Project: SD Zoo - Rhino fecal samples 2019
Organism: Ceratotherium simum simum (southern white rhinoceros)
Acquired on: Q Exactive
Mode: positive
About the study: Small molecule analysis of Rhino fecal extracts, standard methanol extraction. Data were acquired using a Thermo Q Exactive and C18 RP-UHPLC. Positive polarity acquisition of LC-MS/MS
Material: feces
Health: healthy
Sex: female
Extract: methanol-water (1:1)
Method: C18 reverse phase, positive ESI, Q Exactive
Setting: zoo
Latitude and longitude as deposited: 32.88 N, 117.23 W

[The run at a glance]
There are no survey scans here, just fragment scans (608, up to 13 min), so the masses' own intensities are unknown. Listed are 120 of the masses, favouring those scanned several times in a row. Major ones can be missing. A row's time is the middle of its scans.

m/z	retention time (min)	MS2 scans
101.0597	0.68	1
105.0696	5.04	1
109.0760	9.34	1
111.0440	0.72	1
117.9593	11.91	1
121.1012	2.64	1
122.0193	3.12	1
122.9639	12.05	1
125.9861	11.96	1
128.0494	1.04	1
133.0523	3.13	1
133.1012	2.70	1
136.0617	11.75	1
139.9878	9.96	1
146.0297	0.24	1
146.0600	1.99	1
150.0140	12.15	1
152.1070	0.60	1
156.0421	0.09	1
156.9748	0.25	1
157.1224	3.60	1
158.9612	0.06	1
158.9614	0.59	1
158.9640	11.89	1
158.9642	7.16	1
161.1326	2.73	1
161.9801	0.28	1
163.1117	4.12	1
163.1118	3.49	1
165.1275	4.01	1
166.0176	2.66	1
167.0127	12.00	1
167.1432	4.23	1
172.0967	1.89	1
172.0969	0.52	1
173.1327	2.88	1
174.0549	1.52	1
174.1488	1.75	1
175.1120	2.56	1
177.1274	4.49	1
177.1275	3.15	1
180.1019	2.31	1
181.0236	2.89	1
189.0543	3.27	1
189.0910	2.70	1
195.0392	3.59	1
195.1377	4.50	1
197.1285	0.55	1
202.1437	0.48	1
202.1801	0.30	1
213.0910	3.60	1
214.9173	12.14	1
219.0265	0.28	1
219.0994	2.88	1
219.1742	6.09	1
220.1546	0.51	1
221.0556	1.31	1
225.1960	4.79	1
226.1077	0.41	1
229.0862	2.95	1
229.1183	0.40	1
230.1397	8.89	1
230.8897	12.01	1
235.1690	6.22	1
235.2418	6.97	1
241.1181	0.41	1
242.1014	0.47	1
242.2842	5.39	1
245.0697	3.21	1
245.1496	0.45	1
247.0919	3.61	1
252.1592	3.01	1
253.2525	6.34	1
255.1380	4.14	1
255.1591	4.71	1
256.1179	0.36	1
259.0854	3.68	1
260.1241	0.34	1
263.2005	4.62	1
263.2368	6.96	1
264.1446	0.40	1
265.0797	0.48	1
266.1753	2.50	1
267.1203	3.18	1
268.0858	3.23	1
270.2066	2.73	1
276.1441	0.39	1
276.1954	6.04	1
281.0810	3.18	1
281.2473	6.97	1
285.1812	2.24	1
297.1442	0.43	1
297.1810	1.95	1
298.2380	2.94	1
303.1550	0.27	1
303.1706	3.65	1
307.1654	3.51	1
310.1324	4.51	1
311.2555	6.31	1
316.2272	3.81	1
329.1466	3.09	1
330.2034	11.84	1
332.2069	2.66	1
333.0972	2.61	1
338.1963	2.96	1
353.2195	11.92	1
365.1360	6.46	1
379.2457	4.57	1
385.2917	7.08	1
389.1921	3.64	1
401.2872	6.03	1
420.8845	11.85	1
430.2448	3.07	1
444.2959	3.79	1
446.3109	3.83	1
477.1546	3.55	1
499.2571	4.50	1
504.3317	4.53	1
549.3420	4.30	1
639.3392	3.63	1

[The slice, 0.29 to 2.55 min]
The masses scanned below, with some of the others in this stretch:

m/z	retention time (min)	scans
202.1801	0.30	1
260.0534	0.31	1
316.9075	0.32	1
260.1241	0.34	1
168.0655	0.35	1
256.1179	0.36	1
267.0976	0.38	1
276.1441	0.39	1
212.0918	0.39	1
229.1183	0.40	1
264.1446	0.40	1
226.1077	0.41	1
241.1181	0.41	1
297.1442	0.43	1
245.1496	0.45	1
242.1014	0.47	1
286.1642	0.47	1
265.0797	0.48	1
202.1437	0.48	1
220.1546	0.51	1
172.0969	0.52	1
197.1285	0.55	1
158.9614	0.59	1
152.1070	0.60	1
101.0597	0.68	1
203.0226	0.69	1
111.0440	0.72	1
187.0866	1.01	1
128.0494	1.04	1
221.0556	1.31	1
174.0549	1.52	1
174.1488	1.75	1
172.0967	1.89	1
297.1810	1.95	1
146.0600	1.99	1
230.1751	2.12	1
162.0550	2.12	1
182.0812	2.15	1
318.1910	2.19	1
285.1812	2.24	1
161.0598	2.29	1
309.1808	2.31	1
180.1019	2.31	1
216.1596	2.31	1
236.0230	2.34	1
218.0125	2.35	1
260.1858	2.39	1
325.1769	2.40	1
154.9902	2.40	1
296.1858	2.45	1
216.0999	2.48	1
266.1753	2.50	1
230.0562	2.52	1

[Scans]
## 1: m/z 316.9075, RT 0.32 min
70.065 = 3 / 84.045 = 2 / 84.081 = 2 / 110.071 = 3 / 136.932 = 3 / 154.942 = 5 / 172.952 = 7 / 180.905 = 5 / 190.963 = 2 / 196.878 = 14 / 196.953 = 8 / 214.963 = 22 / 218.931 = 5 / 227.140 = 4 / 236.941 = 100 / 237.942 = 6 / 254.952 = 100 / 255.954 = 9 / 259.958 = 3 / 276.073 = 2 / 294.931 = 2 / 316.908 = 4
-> Reads as inorganic or metal-containing ion. Confidence 0.80.

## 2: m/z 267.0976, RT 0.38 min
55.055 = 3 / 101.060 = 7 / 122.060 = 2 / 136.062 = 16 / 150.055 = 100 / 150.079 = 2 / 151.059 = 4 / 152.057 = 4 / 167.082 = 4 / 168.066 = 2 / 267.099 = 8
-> C12H15N2O5+ fits the precursor's mass; [M+H]+ of C12H14N2O5. Structure not assigned.
Assigned peaks:
101.060 C5H9O2+
150.055 C8H8NO2+
267.099 C12H15N2O5+ (precursor)

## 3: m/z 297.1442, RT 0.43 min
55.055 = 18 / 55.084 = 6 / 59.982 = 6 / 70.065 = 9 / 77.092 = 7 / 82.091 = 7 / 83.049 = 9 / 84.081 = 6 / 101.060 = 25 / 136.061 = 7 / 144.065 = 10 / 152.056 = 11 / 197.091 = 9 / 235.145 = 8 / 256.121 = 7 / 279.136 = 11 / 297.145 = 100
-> The ion is C14H21N2O5+. This ion alone may not settle the call. Confidence 0.94.
Assigned peaks:
55.055 C4H7+
70.065 C4H8N+
83.049 C5H7O+
84.081 C5H10N+
101.060 C5H9O2+
136.061 C4H10NO4+
144.065 C6H10NO3+
152.056 C4H10NO5+
235.145 C13H19N2O2+
297.145 C14H21N2O5+ (precursor)

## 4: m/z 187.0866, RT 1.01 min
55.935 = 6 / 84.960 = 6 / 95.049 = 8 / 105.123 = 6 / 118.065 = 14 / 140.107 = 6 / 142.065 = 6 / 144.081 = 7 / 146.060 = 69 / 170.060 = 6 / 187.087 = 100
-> The ion is C11H11N2O+. Confidence 1.00.
Assigned peaks:
95.049 C6H7O+
118.065 C8H8N+
142.065 C10H8N+
144.081 C10H10N+
146.060 C9H8NO+
170.060 C11H8NO+
187.087 C11H11N2O+ (precursor)

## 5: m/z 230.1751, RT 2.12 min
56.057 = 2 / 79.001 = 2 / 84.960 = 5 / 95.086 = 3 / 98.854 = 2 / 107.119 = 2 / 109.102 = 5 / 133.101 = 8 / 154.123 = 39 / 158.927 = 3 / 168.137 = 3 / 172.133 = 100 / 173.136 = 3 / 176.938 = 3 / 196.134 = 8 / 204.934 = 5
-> Likely formula C12H23NO3 ([M+H]+, ion C12H24NO3+). Confidence 0.96.
Assigned peaks:
109.102 C8H13+
133.101 C10H13+
154.123 C9H16NO+
172.133 C9H18NO2+
196.134 C11H18NO2+

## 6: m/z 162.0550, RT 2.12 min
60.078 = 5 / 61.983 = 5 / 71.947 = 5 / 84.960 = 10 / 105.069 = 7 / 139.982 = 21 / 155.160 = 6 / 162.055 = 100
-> Tentative composition C9H8NO2+. This scan alone may not settle the call.

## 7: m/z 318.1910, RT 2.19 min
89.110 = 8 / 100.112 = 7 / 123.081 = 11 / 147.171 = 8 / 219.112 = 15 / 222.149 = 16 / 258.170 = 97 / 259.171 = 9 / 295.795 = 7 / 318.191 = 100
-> Likely formula C15H27NO6 ([M+H]+, ion C15H28NO6+). Confidence 0.82. Likely class: Carboxylic acids and derivatives. This scan alone may not settle the call.
Assigned peaks:
100.112 C6H14N+
123.081 C8H11O+
222.149 C13H20NO2+
258.170 C13H24NO4+
318.191 C15H28NO6+ (precursor)

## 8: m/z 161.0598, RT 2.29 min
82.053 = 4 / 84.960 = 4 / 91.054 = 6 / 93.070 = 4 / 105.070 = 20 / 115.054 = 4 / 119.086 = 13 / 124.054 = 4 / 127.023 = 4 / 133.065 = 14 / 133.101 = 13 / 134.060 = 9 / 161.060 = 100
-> The ion is C10H9O2+.

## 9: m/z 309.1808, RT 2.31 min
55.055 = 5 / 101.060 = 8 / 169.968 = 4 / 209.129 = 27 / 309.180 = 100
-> Likely formula C16H24N2O4 ([M+H]+, ion C16H25N2O4+). Confidence 0.89.
Assigned peaks:
55.055 C4H7+
101.060 C5H9O2+
209.129 C11H17N2O2+
309.180 C16H25N2O4+ (precursor)

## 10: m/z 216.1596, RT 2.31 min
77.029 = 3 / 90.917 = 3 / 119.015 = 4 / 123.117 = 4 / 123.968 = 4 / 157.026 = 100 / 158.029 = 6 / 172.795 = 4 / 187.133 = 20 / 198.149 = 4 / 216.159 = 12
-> The ion is C11H22NO3+. This scan alone may not settle the call. Some main peaks are unassigned, so the spectrum may be mixed.

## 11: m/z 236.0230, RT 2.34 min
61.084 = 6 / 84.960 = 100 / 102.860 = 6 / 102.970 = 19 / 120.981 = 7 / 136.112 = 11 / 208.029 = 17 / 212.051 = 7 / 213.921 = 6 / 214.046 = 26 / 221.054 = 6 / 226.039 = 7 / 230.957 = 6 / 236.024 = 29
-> Probably not a sample metabolite as such: calcium adduct ion, CaC9H10NO4+. Confidence 0.57.

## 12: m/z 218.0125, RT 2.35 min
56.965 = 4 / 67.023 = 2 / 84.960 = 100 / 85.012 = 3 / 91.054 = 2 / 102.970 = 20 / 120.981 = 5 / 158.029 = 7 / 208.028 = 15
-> Reads as inorganic or metal-containing ion. Confidence 0.80.

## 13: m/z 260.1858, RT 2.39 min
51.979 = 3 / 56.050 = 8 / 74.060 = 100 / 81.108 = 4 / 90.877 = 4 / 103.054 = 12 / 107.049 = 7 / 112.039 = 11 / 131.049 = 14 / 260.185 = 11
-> Tentative composition C13H26NO4+. Confidence 0.86.
Assigned peaks:
56.050 C3H6N+
74.060 C3H8NO+
103.054 C8H7+
107.049 C7H7O+
112.039 C5H6NO2+
131.049 C9H7O+
260.185 C13H26NO4+ (precursor)

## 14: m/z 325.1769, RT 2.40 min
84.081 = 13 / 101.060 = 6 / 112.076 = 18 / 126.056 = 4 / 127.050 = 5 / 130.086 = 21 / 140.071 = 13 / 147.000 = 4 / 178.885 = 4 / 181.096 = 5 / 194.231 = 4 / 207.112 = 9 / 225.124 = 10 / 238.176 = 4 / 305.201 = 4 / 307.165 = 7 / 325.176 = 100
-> Tentative composition C16H25N2O5+. Confidence 0.63.
Assigned peaks:
84.081 C5H10N+
101.060 C5H9O2+
112.076 C6H10NO+
126.056 C6H8NO2+
127.050 C5H7N2O2+
130.086 C6H12NO2+
140.071 C7H10NO2+
207.112 C11H15N2O2+
225.124 C11H17N2O3+
307.165 C16H23N2O4+
325.176 C16H25N2O5+ (precursor)

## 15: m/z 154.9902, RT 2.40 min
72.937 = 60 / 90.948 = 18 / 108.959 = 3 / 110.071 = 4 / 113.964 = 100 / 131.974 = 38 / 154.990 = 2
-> Reads as inorganic or metal-containing ion. Confidence 0.80.

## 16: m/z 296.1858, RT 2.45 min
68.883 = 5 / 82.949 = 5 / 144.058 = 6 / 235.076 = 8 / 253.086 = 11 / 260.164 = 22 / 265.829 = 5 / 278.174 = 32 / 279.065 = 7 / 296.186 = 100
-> Likely formula C16H25NO4 ([M+H]+, ion C16H26NO4+). Confidence 0.72.
Assigned peaks:
144.058 C10H8O+•
260.164 C16H22NO2+
278.174 C16H24NO3+
296.186 C16H26NO4+ (precursor)
Possible structures for C16H25NO4 [M+H]+ (probability):
0.28 Serratanidine, CC1(O)CC(O)C23CCCN4CCCC42C(=O)CC3C1O
0.11 CC1CC(=O)C23CCCN4CCCC2(O)C4(O)CC3C1O
0.07 Lycoposerramine F, CC1CC2CC(=O)C3(O)CCC[N+]4([O-])CCCC2(O)C34C1
0.05 CC1CC23N4CCCC2(O)C(=O)CC(C1O)C3(O)CCC4
0.49 not listed

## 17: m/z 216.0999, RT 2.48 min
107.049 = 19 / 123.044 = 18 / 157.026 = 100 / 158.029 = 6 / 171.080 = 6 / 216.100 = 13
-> Likely formula C11H15NO2 ([M+Na]+, ion C11H15NNaO2+). This scan alone may not settle the call. Confidence 0.75.
Assigned peaks:
107.049 C7H7O+
123.044 C7H7O2+
157.026 C8H6NaO2+
216.100 C11H15NNaO2+ (precursor)

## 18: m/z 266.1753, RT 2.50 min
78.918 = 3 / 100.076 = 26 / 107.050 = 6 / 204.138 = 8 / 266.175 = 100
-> Likely formula C15H23NO3 ([M+H]+, ion C15H24NO3+). Confidence 0.89.
Assigned peaks:
100.076 C5H10NO+
107.050 C7H7O+
204.138 C13H18NO+
266.175 C15H24NO3+ (precursor)

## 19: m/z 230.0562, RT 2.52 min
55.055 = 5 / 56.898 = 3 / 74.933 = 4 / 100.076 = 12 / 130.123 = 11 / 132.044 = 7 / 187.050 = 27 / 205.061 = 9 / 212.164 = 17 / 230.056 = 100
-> Tentative composition C11H8N3O3+. This scan alone may not settle the call.

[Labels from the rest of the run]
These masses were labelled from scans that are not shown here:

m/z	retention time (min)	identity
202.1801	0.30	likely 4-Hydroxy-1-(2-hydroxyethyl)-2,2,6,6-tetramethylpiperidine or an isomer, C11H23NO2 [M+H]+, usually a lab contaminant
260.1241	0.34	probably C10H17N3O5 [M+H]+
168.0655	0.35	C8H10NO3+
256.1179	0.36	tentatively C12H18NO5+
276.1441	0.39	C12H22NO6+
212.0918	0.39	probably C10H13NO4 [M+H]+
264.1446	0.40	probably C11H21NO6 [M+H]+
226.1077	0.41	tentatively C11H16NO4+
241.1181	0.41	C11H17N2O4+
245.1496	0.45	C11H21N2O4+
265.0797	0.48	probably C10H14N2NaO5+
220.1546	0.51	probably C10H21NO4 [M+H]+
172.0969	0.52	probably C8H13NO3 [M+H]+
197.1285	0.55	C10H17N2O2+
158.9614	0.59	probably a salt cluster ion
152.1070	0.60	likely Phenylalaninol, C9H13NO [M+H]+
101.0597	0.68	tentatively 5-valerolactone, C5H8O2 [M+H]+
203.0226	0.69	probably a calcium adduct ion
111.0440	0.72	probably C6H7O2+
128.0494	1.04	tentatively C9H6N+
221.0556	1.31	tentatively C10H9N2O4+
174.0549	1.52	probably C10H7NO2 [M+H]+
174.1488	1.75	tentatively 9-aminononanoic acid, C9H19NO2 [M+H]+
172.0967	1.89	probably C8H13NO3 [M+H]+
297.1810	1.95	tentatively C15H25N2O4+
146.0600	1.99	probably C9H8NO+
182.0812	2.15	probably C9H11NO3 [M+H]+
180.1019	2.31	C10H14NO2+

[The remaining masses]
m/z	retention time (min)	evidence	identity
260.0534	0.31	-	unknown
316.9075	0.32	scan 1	probably an inorganic or metal-containing ion
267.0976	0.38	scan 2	probably C12H14N2O5 [M+H]+
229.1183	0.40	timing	probably [M+NH4]+ of the molecule that gives 212.0918 (C10H13NO4)
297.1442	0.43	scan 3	probably C14H21N2O5+
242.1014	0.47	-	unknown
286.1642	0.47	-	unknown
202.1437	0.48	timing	probably [M+H-H2O]+ of the molecule that gives 220.1546 (C10H21NO4)
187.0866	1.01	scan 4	C11H11N2O+
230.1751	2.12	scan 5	probably C12H23NO3 [M+H]+
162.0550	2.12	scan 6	tentatively C9H8NO2+
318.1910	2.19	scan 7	probably C15H27NO6 [M+H]+
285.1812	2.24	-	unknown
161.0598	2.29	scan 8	probably C10H9O2+
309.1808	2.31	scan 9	probably C16H24N2O4 [M+H]+
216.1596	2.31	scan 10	probably C11H22NO3+ (the spectrum may be mixed)
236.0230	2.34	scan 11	probably a calcium adduct ion
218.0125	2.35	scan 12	probably an inorganic or metal-containing ion
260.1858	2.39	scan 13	tentatively C13H26NO4+
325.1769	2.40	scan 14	tentatively C16H25N2O5+
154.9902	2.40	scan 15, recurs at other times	probably an inorganic or metal-containing ion (perhaps background, or a peak's tail)
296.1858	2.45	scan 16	probably C16H25NO4 [M+H]+
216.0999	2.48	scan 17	probably C11H15NO2 [M+Na]+
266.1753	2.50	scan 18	probably C15H23NO3 [M+H]+
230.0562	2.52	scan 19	tentatively C11H8N3O3+

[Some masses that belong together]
- At 0.39 min, 2 masses probably come from one molecule, C10H13NO4: 212.0918 [M+H]+ and 229.1183 [M+NH4]+.
- At 0.51 min, 2 masses probably come from one molecule, C10H21NO4: 220.1546 [M+H]+ and 202.1437 [M+H-H2O]+.